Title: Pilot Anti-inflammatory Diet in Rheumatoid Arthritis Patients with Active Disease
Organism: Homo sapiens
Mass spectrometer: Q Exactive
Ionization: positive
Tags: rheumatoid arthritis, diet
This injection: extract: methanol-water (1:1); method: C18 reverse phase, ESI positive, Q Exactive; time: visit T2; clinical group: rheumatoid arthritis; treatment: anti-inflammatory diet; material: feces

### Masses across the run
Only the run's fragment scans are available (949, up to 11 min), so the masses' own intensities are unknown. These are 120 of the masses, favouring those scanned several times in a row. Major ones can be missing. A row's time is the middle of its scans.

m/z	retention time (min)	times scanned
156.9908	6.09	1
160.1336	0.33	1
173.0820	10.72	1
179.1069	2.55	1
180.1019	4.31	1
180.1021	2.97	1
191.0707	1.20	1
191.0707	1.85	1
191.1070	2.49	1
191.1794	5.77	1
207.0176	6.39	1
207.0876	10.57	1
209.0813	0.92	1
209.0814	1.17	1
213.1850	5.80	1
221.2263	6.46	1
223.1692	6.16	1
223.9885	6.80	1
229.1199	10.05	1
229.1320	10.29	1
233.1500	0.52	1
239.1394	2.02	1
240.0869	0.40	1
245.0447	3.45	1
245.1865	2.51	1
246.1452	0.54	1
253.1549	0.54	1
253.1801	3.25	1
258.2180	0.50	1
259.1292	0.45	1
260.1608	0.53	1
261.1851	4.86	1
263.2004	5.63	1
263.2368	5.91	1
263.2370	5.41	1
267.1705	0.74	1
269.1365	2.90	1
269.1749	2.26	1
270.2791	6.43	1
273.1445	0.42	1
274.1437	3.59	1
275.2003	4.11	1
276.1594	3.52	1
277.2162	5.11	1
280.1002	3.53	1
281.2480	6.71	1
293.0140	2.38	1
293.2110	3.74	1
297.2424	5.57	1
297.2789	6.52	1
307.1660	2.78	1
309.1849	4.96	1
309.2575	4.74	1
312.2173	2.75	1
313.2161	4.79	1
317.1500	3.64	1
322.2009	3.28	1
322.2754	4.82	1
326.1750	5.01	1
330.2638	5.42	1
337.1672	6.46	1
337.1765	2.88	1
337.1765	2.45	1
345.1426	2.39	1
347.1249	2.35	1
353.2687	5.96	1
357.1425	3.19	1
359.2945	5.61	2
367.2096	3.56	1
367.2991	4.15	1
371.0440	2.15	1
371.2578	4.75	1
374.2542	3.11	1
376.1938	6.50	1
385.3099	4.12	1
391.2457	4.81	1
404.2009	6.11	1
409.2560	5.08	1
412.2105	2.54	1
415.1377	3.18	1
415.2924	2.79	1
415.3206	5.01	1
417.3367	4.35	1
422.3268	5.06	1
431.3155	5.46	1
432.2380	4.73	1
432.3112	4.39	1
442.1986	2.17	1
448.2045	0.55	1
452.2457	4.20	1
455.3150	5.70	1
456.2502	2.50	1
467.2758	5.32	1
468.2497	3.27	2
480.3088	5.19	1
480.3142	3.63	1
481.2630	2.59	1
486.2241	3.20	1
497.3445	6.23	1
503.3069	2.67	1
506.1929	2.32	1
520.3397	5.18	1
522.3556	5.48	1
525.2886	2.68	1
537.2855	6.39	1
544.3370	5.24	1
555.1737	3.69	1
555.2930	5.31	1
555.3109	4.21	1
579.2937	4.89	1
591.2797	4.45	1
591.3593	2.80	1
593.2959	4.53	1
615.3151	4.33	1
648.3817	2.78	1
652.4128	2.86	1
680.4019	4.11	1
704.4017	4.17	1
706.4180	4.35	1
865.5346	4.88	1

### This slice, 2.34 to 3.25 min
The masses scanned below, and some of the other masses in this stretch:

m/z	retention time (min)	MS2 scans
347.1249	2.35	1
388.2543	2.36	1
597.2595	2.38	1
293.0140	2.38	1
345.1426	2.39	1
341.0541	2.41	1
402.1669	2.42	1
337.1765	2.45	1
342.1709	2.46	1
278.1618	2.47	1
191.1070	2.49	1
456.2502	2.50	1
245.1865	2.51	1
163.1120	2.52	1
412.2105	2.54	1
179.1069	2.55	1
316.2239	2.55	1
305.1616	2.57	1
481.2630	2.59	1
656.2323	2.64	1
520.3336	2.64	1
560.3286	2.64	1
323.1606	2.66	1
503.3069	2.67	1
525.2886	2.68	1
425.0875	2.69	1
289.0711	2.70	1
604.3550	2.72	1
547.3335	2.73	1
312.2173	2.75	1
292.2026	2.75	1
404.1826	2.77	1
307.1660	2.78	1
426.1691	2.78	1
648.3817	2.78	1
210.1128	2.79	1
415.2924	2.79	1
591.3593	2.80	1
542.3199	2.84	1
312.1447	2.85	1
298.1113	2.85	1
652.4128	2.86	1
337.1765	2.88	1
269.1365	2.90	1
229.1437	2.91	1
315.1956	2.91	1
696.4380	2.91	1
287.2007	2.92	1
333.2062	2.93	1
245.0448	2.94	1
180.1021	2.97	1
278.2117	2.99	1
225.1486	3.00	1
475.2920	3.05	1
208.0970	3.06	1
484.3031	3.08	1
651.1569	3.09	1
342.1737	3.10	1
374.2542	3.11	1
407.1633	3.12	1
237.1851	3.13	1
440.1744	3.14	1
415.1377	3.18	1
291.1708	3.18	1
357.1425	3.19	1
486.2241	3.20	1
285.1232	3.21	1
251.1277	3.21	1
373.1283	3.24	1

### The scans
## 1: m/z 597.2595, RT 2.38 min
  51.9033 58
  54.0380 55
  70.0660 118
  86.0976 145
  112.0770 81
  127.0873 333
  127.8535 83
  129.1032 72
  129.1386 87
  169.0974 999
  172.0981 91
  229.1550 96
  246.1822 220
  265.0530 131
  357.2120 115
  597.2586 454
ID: Low-mass fragments fit 172.0981 C8H14NO3+, 129.1386 C7H17N2+, 129.1032 C6H13N2O+, 127.0873 C6H11N2O+, 70.0660 C4H8N+.

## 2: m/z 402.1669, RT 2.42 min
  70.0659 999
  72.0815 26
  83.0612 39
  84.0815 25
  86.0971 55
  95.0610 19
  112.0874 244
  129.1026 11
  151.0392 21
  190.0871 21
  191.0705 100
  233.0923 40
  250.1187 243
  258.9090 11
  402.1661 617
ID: Best ion formula, uncertain: C20H24N3O6+.
Peaks: 70.0659 = C4H8N+; 86.0971 = C5H12N+; 112.0874 = C5H10N3+; 191.0705 = C11H11O3+; 250.1187 = C12H16N3O3+ loss of C8H8O3; 402.1661 = C20H24N3O6+ precursor

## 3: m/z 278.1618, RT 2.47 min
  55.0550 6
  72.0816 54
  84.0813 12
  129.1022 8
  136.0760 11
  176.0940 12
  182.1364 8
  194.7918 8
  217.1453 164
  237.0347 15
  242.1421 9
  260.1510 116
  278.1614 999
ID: Best ion formula, uncertain: C13H20N5O2+.
Peaks: 72.0816 = C4H10N+; 84.0813 = C5H10N+ loss of C8H10N4O2; 129.1022 = C6H13N2O+ loss of C7H7N3O; 136.0760 = C8H10NO+ loss of C5H10N4O; 176.0940 = C8H10N5+ loss of C5H10O2; 217.1453 = C12H17N4+ loss of CH3NO2; 260.1510 = C13H18N5O+ loss of H2O; 278.1614 = C13H20N5O2+ precursor
Structure candidates for C13H19N5O2 [M+H]+, most likely first: CCc1nc2ncnn2c(N)c1CCCCCC(=O)O: 0.31; none of these: 0.69

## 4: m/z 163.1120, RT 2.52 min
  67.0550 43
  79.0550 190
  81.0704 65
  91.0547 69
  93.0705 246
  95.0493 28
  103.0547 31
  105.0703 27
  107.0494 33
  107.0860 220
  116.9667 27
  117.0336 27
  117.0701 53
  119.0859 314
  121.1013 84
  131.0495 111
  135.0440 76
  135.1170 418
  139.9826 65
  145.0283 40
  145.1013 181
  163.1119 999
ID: The ion is C11H15O+.
Peaks: 67.0550 = C5H7+ loss of C6H8O; 79.0550 = C6H7+ loss of C5H8O; 81.0704 = C6H9+ loss of C5H6O; 91.0547 = C7H7+ loss of C4H8O; 93.0705 = C7H9+ loss of C4H6O; 95.0493 = C6H7O+ loss of C5H8; 103.0547 = C8H7+ loss of C3H8O; 105.0703 = C8H9+ loss of C3H6O; 107.0494 = C7H7O+ loss of C4H8; 107.0860 = C8H11+ loss of C3H4O; 117.0701 = C9H9+ loss of C2H6O; 119.0859 = C9H11+ loss of C2H4O; 121.1013 = C9H13+ loss of C2H2O; 135.1170 = C10H15+ loss of CO; 145.1013 = C11H13+ loss of H2O; 163.1119 = C11H15O+ precursor

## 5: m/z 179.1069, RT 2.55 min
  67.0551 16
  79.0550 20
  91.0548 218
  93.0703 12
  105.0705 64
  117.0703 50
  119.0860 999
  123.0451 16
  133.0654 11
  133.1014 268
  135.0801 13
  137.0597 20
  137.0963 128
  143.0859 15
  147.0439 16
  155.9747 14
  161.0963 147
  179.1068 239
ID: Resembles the [M+H-H2O]+ spectrum of 3-hydroxy-4,6-nonadienoic acid (CCC=CC=CC(O)CC(=O)O, m/z 153.0910); the precursor differs by +C2H2. Ion formula C11H15O2+. Suggests C2H2 more (two carbons and a double bond). The link is tentative.
Peaks: 67.0551 = C5H7+ loss of C6H8O2; 79.0550 = C6H7+ loss of C5H8O2; 91.0548 = C7H7+ loss of C4H8O2; 93.0703 = C7H9+ loss of C4H6O2; 105.0705 = C8H9+ loss of C3H6O2; 117.0703 = C9H9+ loss of C2H6O2; 119.0860 = C9H11+ loss of C2H4O2; 133.0654 = C9H9O+ loss of C2H6O; 133.1014 = C10H13+ loss of CH2O2; 135.0801 = C9H11O+ loss of C2H4O; 137.0597 = C8H9O2+ loss of C3H6; 137.0963 = C9H13O+ loss of C2H2O; 143.0859 = C11H11+ loss of 2 H2O; 161.0963 = C11H13O+ loss of H2O; 179.1068 = C11H15O2+ precursor

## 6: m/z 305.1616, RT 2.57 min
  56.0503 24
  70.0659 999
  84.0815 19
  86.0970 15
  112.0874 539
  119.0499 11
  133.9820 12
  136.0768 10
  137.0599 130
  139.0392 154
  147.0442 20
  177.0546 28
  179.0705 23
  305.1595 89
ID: Best ion formula, uncertain: C15H21N4O3+.
Peaks: 70.0659 = C4H8N+; 112.0874 = C5H10N3+ loss of C10H11NO3; 137.0599 = C8H9O2+ loss of C7H12N4O; 139.0392 = C7H7O3+ loss of C8H14N4; 305.1595 = C15H21N4O3+ precursor
Structure candidates for C15H20N4O3 [M+H]+, most likely first: COc1cc(C=CC(=O)NC2CCCN2C(=N)N)ccc1O (in silico): 0.13; none of these: 0.87

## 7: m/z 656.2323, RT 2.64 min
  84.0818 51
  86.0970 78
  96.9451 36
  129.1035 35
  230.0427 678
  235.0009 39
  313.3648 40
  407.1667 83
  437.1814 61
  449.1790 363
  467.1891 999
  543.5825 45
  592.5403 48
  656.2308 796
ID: Tentative formulas, best first: C31H39NNaO13+ 0.54. Top candidate: [M+Na]+ of C31H39NO13. Assuming C31H39NNaO13+: peaks explained: 467.1891 C21H32NaO10+, 449.1790 C21H30NaO9+, 407.1667 C28H23O3+, 230.0427 C10H9NNaO4+, 86.0970 C5H12N+, 84.0818 C5H10N+.

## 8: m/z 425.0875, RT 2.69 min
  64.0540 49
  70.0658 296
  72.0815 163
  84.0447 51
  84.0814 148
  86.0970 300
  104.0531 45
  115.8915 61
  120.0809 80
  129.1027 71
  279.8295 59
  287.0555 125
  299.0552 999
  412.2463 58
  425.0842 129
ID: Low-mass fragments fit 129.1027 C6H13N2O+, 120.0809 C8H10N+, 86.0970 C5H12N+, 84.0814 C5H10N+, 84.0447 C4H6NO+, 72.0815 C4H10N+, 70.0658 C4H8N+. Often a marker: 86.0970 (leucine or isoleucine immonium), 70.0658 (proline immonium); isomers are possible. Tentative formulas, best first: C15H17N6O7S+ 0.31.

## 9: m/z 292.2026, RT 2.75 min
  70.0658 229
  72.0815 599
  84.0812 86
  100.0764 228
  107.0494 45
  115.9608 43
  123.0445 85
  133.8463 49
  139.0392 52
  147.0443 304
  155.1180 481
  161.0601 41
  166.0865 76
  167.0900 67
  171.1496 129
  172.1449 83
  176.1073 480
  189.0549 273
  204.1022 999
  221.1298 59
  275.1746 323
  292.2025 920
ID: Likely formula C16H25N3O2 ([M+H]+, ion C16H26N3O2+).
Peaks: 70.0658 = C4H8N+; 72.0815 = C4H10N+; 84.0812 = C5H10N+; 100.0764 = C5H10NO+ loss of C11H16N2O; 107.0494 = C7H7O+ loss of C9H19N3O; 123.0445 = C7H7O2+ loss of C9H19N3; 147.0443 = C9H7O2+ loss of C7H19N3; 155.1180 = C8H15N2O+ loss of C8H11NO; 161.0601 = C10H9O2+ loss of C6H17N3; 166.0865 = C9H12NO2+ loss of C7H14N2; 171.1496 = C9H19N2O+ loss of C7H7NO; 172.1449 = C8H18N3O+ loss of C8H8O; 176.1073 = C11H14NO+ loss of C5H12N2O; 204.1022 = C12H14NO2+ loss of C4H12N2; 221.1298 = C12H17N2O2+ loss of C4H9N; 292.2025 = C16H26N3O2+ precursor
Structure candidates for C16H25N3O2 [M+H]+, most likely first: OC1=NCCCNCCCCNC(c2ccc(O)cc2)C1 (in silico): 0.19; none of these: 0.81

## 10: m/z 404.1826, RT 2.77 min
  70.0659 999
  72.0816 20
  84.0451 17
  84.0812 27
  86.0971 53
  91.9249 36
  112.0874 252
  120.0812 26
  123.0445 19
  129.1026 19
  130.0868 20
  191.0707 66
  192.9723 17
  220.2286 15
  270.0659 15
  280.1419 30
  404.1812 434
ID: Low-mass fragments fit 112.0874 C5H10N3+, 86.0971 C5H12N+, 70.0659 C4H8N+. Often a marker: 70.0659 (proline immonium); isomers are possible. Tentative formulas, best first: C20H26N3O6+ 0.18.

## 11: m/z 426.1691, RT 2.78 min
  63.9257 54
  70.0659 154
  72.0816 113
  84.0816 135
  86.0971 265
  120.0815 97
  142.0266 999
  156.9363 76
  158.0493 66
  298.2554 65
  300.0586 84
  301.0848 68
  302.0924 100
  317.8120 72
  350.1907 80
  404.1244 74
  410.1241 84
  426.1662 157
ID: Low-mass fragments fit 120.0815 C8H10N+, 86.0971 C5H12N+, 84.0816 C5H10N+, 72.0816 C4H10N+, 70.0659 C4H8N+. Often a marker: 86.0971 (leucine or isoleucine immonium), 70.0659 (proline immonium); isomers are possible.

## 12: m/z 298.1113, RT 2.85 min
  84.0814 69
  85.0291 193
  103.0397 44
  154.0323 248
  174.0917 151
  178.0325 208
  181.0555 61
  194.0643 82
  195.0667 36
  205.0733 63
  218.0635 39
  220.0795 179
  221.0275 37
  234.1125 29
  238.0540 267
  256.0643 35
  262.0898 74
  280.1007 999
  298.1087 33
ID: Likely formula C14H19NO4S ([M+H]+, ion C14H20NO4S+).
Peaks: 84.0814 = C5H10N+; 85.0291 = C4H5O2+; 103.0397 = C4H7O3+ loss of C10H13NOS; 154.0323 = C7H8NOS+ loss of C7H12O3; 174.0917 = C11H12NO+ loss of C3H8O3S; 178.0325 = C9H8NOS+ loss of C5H12O3; 194.0643 = C10H12NOS+ loss of C4H8O3; 220.0795 = C12H14NOS+ loss of C2H6O3; 238.0540 = C11H12NO3S+ loss of C3H8O; 262.0898 = C14H16NO2S+ loss of 2 H2O; 280.1007 = C14H18NO3S+ loss of H2O; 298.1087 = C14H20NO4S+ precursor

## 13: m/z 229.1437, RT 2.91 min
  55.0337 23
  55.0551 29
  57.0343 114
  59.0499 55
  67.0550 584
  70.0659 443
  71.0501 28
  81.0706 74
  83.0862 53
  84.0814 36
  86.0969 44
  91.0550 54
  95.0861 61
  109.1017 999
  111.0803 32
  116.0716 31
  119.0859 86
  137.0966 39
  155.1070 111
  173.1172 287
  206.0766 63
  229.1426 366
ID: Low-mass fragments fit 155.1070 C9H15O2+, 109.1017 C8H13+, 95.0861 C7H11+, 83.0862 C6H11+, 81.0706 C6H9+, 70.0659 C4H8N+, 67.0550 C5H7+, 59.0499 C3H7O+, 57.0343 C3H5O+. Often a marker: 70.0659 (proline immonium); isomers are possible.

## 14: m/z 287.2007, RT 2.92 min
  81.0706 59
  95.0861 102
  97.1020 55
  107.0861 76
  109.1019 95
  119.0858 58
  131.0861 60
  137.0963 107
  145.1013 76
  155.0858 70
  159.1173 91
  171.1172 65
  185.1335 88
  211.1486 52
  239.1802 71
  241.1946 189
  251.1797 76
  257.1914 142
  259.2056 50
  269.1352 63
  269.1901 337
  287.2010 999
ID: Precursor loses H2O to 269.1901, CO to 259.2056, CH2O to 257.1914, 2 H2O to 251.1797. Low-mass fragments fit 171.1172 C13H15+, 159.1173 C12H15+, 155.0858 C12H11+, 145.1013 C11H13+, 137.0963 C9H13O+, 131.0861 C10H11+, 119.0858 C9H11+, 109.1019 C8H13+, 107.0861 C8H11+, 97.1020 C7H13+, 95.0861 C7H11+, 81.0706 C6H9+.

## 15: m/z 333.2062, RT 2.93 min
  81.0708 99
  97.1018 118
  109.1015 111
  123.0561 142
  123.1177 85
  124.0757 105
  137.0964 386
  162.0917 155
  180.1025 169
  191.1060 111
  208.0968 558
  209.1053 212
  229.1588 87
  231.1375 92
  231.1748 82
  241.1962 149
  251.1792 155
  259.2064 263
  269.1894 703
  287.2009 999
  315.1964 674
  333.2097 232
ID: Likely formula C20H28O4 ([M+H]+, ion C20H29O4+).
Peaks: 81.0708 = C6H9+; 97.1018 = C7H13+; 109.1015 = C8H13+; 123.1177 = C9H15+; 137.0964 = C9H13O+ loss of C11H16O3; 229.1588 = C16H21O+ loss of C4H8O3; 231.1748 = C16H23O+ loss of C4H6O3; 241.1962 = C18H25+ loss of C2H4O4; 259.2064 = C18H27O+ loss of C2H2O3; 287.2009 = C19H27O2+ loss of CH2O2; 315.1964 = C20H27O3+ loss of H2O; 333.2097 = C20H29O4+ precursor
Structure candidates for C20H28O4 [M+H]+, most likely first: pinusolidic acid, C=C1CCC2C(C)(C(=O)O)CCCC2(C)C1CCC1=CCOC1=O: 0.10; Gibberellin A12, C=C1CC23CC1CCC2C1(C)CCCC(C)(C(=O)O)C1C3C(=O)O: 0.07; CC1CCC2C3(C)CCCC2(OC3=O)C1(C)CCC1=CC(=O)OC1: 0.03; none of these: 0.80

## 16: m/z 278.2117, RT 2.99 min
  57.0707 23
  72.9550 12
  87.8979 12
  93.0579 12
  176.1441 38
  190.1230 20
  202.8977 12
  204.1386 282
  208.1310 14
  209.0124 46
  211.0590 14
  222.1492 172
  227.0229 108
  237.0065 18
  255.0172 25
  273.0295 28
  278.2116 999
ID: The ion is C17H28NO2+.
Peaks: 57.0707 = C4H9+; 176.1441 = C12H18N+ loss of C5H10O2; 190.1230 = C12H16NO+ loss of C5H12O; 204.1386 = C13H18NO+ loss of C4H10O; 222.1492 = C13H20NO2+ loss of C4H8; 278.2116 = C17H28NO2+ precursor

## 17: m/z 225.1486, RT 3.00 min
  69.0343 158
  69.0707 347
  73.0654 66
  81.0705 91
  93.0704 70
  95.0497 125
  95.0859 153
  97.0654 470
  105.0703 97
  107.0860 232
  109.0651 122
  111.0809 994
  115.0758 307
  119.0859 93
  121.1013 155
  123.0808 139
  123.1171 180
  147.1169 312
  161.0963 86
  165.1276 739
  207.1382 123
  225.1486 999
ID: The ion is C13H21O3+.
Peaks: 69.0343 = C4H5O+ loss of C9H16O2; 69.0707 = C5H9+ loss of C8H12O3; 73.0654 = C4H9O+ loss of C9H12O2; 81.0705 = C6H9+ loss of C7H12O3; 93.0704 = C7H9+ loss of C6H12O3; 95.0497 = C6H7O+ loss of C7H14O2; 95.0859 = C7H11+ loss of C6H10O3; 97.0654 = C6H9O+ loss of C7H12O2; 105.0703 = C8H9+ loss of C5H12O3; 107.0860 = C8H11+ loss of C5H10O3; 109.0651 = C7H9O+ loss of C6H12O2; 111.0809 = C7H11O+ loss of C6H10O2; 115.0758 = C6H11O2+ loss of C7H10O; 119.0859 = C9H11+ loss of C4H10O3; 121.1013 = C9H13+ loss of C4H8O3; 123.0808 = C8H11O+ loss of C5H10O2; 123.1171 = C9H15+ loss of C4H6O3; 147.1169 = C11H15+ loss of C2H6O3; 161.0963 = C11H13O+; 165.1276 = C11H17O+ loss of C2H4O2; 207.1382 = C13H19O2+ loss of H2O; 225.1486 = C13H21O3+ precursor

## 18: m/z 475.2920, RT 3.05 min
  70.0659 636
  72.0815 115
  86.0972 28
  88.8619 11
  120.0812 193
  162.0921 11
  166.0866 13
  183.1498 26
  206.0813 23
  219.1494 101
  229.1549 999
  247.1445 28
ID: The ion is C25H39N4O5+.
Peaks: 70.0659 = C4H8N+; 72.0815 = C4H10N+; 120.0812 = C8H10N+; 219.1494 = C13H19N2O+; 229.1549 = C11H21N2O3+

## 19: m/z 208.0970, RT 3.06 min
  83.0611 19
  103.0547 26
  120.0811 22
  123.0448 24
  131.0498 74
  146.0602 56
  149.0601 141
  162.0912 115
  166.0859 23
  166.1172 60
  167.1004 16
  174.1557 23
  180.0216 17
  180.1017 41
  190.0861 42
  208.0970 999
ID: Likely formula C11H13NO3 ([M+H]+, ion C11H14NO3+).
Peaks: 103.0547 = C8H7+ loss of C3H7NO3; 120.0811 = C8H10N+ loss of C3H4O3; 123.0448 = C7H7O2+ loss of C4H7NO; 131.0498 = C9H7O+ loss of C2H7NO2; 146.0602 = C9H8NO+ loss of C2H6O2; 149.0601 = C9H9O2+ loss of C2H5NO; 162.0912 = C10H12NO+ loss of CH2O2; 166.0859 = C9H12NO2+ loss of C2H2O; 180.1017 = C10H14NO2+ loss of CO; 190.0861 = C11H12NO2+ loss of H2O; 208.0970 = C11H14NO3+ precursor

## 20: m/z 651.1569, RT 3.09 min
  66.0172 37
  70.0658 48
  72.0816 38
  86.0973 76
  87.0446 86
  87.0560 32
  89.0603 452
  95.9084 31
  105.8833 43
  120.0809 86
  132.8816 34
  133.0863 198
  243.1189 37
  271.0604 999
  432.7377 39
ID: Low-mass fragments fit 133.0863 C6H13O3+, 120.0809 C8H10N+, 89.0603 C4H9O2+, 87.0446 C4H7O2+, 86.0973 C5H12N+. Often a marker: 133.0863 (polyethylene glycol unit), 89.0603 (polyethylene glycol unit); isomers are possible.

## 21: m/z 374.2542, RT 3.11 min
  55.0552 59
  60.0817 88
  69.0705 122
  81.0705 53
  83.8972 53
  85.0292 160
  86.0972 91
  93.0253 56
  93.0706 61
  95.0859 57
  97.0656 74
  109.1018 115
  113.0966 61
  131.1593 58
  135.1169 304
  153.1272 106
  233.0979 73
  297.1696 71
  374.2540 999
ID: [M+H]+ of CAR 12:1;O2, C19H35NO6 (rule-based lipid annotation).
Peaks: 55.0552 = C4H7+; 60.0817 = C3H10N+; 69.0705 = C5H9+; 81.0705 = C6H9+; 85.0292 = C4H5O2+; 86.0972 = C5H12N+; 93.0706 = C7H9+; 95.0859 = C7H11+; 97.0656 = C6H9O+; 109.1018 = C8H13+; 113.0966 = C7H13O+; 135.1169 = C10H15+; 153.1272 = C10H17O+; 297.1696 = C16H25O5+; 374.2540 = C19H36NO6+ precursor

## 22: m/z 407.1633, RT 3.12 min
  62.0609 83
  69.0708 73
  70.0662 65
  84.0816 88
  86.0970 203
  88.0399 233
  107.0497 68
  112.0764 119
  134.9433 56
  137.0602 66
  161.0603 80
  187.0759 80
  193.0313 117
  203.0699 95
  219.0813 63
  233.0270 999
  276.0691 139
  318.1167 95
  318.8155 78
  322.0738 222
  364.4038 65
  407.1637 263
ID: Likely formula C20H26N2O5S ([M+H]+, ion C20H27N2O5S+).
Peaks: 62.0609 = C2H8NO+; 69.0708 = C5H9+; 70.0662 = C4H8N+; 84.0816 = C5H10N+; 86.0970 = C5H12N+; 88.0399 = C3H6NO2+; 107.0497 = C7H7O+; 112.0764 = C6H10NO+; 137.0602 = C8H9O2+; 161.0603 = C10H9O2+; 187.0759 = C12H11O2+; 233.0270 = C12H9O3S+ loss of C8H18N2O2; 276.0691 = C14H14NO3S+ loss of C6H13NO2; 318.1167 = C17H20NO3S+ loss of C3H7NO2; 407.1637 = C20H27N2O5S+ precursor

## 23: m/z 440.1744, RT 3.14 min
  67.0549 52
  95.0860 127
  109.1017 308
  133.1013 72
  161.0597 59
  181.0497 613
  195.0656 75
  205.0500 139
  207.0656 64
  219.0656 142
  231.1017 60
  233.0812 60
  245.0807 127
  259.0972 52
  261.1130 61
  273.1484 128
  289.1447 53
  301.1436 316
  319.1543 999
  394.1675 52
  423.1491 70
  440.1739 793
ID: Best ion formula, uncertain: C21H30NO7S+.
Peaks: 67.0549 = C5H7+; 95.0860 = C7H11+; 109.1017 = C8H13+; 133.1013 = C10H13+; 161.0597 = C10H9O2+; 181.0497 = C9H9O4+; 195.0656 = C10H11O4+; 205.0500 = C11H9O4+; 207.0656 = C11H11O4+; 219.0656 = C12H11O4+; 231.1017 = C14H15O3+; 233.0812 = C13H13O4+; 245.0807 = C14H13O4+ loss of C7H17NO3S; 259.0972 = C15H15O4+ loss of C6H15NO3S; 261.1130 = C15H17O4+ loss of C6H13NO3S; 273.1484 = C17H21O3+ loss of C4H9NO4S; 289.1447 = C17H21O4+ loss of C4H9NO3S; 301.1436 = C18H21O4+ loss of C3H9NO3S; 319.1543 = C18H23O5+ loss of C3H7NO2S; 423.1491 = C21H27O7S+ loss of NH3; 440.1739 = C21H30NO7S+ precursor

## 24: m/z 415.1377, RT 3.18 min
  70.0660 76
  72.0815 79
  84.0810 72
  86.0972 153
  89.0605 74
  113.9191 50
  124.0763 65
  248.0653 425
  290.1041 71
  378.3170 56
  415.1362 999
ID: Low-mass fragments fit 124.0763 C7H10NO+, 89.0605 C4H9O2+, 86.0972 C5H12N+, 84.0810 C5H10N+, 72.0815 C4H10N+, 70.0660 C4H8N+. Often a marker: 89.0605 (polyethylene glycol unit), 86.0972 (leucine or isoleucine immonium), 84.0810 (lysine or pipecolate immonium); isomers are possible.

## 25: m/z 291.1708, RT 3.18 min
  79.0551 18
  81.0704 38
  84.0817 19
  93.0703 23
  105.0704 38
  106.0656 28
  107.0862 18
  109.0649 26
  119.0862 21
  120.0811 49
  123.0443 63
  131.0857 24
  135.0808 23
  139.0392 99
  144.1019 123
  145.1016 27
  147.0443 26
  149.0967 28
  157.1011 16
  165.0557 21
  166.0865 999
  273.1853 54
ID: Best ion formula, uncertain: C16H23N2O3+. This scan alone may not settle the call.
Peaks: 120.0811 = C8H10N+ loss of C8H13NO3; 123.0443 = C7H7O2+ loss of C9H16N2O; 139.0392 = C7H7O3+ loss of C9H16N2; 144.1019 = C7H14NO2+ loss of C9H9NO; 166.0865 = C9H12NO2+ loss of C7H11NO

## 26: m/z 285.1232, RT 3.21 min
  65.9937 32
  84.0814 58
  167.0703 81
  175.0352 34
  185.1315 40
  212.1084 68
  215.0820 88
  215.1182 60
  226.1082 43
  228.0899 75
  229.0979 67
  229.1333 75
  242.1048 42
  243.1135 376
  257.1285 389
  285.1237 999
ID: The ion is C16H17N2O3+.
Peaks: 84.0814 = C5H10N+; 167.0703 = C9H11O3+ loss of C7H6N2; 212.1084 = C14H14NO+ loss of C2H3NO2; 215.0820 = C12H11N2O2+ loss of C4H6O; 215.1182 = C13H15N2O+ loss of C3H2O2; 228.0899 = C13H12N2O2+•; 229.0979 = C13H13N2O2+ loss of C3H4O; 242.1048 = C14H14N2O2+•; 243.1135 = C14H15N2O2+ loss of C2H2O; 257.1285 = C15H17N2O2+ loss of CO; 285.1237 = C16H17N2O3+ precursor

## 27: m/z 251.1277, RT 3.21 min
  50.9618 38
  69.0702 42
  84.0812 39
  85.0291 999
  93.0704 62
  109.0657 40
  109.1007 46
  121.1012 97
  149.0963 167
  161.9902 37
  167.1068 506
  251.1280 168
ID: The ion is C14H19O4+.
Peaks: 69.0702 = C5H9+ loss of C9H10O4; 85.0291 = C4H5O2+ loss of C10H14O2; 93.0704 = C7H9+ loss of C7H10O4; 109.0657 = C7H9O+ loss of C7H10O3; 109.1007 = C8H13+ loss of C6H6O4; 121.1012 = C9H13+ loss of C5H6O4; 149.0963 = C10H13O+ loss of C4H6O3; 167.1068 = C10H15O2+ loss of C4H4O2; 251.1280 = C14H19O4+ precursor

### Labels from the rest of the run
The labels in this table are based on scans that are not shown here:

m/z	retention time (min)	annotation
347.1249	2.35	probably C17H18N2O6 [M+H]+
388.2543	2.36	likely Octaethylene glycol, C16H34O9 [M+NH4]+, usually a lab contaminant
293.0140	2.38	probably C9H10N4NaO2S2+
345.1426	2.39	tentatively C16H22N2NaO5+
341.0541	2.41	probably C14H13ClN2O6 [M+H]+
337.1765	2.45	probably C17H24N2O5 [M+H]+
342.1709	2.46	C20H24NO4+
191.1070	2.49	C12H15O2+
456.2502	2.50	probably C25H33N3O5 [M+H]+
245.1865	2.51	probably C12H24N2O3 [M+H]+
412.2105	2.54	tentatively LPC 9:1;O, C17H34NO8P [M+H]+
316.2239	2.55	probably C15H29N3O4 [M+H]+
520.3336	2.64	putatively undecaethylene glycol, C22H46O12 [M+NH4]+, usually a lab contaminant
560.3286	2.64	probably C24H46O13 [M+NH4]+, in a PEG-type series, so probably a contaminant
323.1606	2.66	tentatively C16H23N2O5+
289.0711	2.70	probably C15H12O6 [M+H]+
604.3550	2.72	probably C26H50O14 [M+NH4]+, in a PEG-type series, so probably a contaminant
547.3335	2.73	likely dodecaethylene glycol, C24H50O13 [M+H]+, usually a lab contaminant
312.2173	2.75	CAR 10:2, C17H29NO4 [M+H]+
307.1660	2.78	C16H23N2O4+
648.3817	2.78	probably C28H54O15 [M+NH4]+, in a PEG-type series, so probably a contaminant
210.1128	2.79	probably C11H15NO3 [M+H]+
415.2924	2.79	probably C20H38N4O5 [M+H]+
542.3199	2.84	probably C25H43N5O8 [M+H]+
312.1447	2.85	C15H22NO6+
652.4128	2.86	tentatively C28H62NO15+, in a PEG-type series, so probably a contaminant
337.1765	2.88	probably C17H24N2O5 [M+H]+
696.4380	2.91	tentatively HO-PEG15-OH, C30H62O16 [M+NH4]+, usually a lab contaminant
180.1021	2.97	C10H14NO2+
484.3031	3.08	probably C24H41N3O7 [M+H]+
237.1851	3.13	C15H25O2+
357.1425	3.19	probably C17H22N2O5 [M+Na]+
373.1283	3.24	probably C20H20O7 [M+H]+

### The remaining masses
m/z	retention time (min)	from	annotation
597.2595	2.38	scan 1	no label
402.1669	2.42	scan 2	tentatively C20H24N3O6+
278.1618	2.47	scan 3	tentatively C13H20N5O2+
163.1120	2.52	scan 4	C11H15O+
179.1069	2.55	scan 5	C11H15O2+
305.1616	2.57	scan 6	tentatively C15H21N4O3+
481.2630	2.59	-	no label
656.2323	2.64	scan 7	no label
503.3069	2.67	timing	probably [M+H]+ of the molecule that gives 520.3336 (putatively undecaethylene glycol), usually a lab contaminant
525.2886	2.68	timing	probably [M+Na]+ of the molecule that gives 520.3336 (putatively undecaethylene glycol), usually a lab contaminant
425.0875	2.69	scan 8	no label
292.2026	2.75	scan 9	probably C16H25N3O2 [M+H]+
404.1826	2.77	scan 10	no label
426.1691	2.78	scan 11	no label
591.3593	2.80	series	probably a PEG-type polymer or detergent, one of a series with steps of C2H4O
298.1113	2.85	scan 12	probably C14H19NO4S [M+H]+
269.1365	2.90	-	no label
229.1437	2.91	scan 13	no label
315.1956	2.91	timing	probably [M+H-H2O]+ of the molecule that gives 333.2062 (C20H28O4)
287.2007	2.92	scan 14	no label
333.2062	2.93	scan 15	probably C20H28O4 [M+H]+
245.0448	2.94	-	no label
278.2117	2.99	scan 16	C17H28NO2+
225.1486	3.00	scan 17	C13H21O3+
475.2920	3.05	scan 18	C25H39N4O5+
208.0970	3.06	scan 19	probably C11H13NO3 [M+H]+
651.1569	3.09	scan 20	no label
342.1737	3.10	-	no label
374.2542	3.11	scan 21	CAR 12:1;O2, C19H35NO6 [M+H]+
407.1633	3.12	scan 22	probably C20H26N2O5S [M+H]+
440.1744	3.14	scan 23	tentatively C21H30NO7S+
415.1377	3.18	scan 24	no label
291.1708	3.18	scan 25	tentatively C16H23N2O3+
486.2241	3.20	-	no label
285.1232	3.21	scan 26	C16H17N2O3+
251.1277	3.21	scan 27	C14H19O4+

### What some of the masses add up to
- At 2.64 min, 3 masses probably come from one molecule, putatively undecaethylene glycol (C22H46O12), usually a lab contaminant: 520.3336 [M+NH4]+, 503.3069 [M+H]+ and 525.2886 [M+Na]+.
- At 2.93 min, 2 masses probably come from one molecule, C20H28O4: 333.2062 [M+H]+ and 315.1956 [M+H-H2O]+.